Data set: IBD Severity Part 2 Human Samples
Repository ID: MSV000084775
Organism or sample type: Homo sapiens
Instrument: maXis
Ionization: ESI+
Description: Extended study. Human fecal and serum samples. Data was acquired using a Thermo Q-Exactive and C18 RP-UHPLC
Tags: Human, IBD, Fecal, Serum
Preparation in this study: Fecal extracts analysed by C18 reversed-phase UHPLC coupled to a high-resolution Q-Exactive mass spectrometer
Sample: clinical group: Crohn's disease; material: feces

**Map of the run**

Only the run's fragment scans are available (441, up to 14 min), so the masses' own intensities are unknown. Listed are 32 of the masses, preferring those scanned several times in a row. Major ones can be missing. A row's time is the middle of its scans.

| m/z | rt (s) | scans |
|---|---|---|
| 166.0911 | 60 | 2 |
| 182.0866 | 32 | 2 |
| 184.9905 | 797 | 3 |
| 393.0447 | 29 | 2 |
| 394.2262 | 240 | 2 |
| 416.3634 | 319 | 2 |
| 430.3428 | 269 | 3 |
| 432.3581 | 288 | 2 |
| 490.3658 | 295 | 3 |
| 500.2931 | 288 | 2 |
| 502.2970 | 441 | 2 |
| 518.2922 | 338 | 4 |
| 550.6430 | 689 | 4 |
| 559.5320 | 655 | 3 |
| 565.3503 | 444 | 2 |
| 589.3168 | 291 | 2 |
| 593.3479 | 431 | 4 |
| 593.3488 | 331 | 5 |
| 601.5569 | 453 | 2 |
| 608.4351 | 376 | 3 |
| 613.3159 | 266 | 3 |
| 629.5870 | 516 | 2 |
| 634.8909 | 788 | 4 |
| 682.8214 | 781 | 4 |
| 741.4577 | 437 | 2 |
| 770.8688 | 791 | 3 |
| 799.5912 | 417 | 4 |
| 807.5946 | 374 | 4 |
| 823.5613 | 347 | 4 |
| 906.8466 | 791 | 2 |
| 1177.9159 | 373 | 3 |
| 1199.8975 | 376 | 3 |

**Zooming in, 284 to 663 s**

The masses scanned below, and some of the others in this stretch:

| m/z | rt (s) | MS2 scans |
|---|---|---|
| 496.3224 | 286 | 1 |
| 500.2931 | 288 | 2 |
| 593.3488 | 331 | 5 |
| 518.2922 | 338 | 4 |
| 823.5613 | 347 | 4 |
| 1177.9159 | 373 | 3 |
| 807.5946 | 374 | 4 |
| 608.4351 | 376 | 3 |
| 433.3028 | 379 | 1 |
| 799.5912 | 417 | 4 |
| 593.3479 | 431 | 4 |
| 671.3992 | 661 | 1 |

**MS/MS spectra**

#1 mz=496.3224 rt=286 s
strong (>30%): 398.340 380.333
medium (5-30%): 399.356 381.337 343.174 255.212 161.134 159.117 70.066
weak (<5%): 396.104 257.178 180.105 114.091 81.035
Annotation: Ion formula probably C27H47NO5P+. This ion alone may not settle the call. Much of the strong signal is not assigned to this ion.

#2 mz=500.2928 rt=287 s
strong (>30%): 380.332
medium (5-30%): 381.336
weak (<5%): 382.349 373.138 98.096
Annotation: Ion formula probably C27H44NNaO4P+. This ion alone may not settle the call.

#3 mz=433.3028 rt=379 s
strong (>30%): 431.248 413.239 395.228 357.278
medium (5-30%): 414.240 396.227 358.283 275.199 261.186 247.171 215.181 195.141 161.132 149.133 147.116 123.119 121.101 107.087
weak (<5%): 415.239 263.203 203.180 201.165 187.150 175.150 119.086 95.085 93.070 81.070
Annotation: Ion formula probably C26H41O5+. Much of the strong signal is not assigned to this ion.

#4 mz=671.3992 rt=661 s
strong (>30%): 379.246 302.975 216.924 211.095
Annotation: Ion formula probably C35H59O12+.

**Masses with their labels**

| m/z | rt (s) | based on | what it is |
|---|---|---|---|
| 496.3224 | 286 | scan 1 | tentatively C27H47NO5P+ (the spectrum may be mixed) |
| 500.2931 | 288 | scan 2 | tentatively C27H44NNaO4P+ |
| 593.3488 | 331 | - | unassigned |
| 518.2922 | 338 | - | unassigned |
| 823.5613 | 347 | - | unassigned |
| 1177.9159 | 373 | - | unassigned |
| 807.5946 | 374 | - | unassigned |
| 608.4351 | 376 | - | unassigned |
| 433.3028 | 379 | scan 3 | tentatively C26H41O5+ (the spectrum may be mixed) |
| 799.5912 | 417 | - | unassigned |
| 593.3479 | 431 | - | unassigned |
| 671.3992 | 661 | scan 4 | tentatively C35H59O12+ |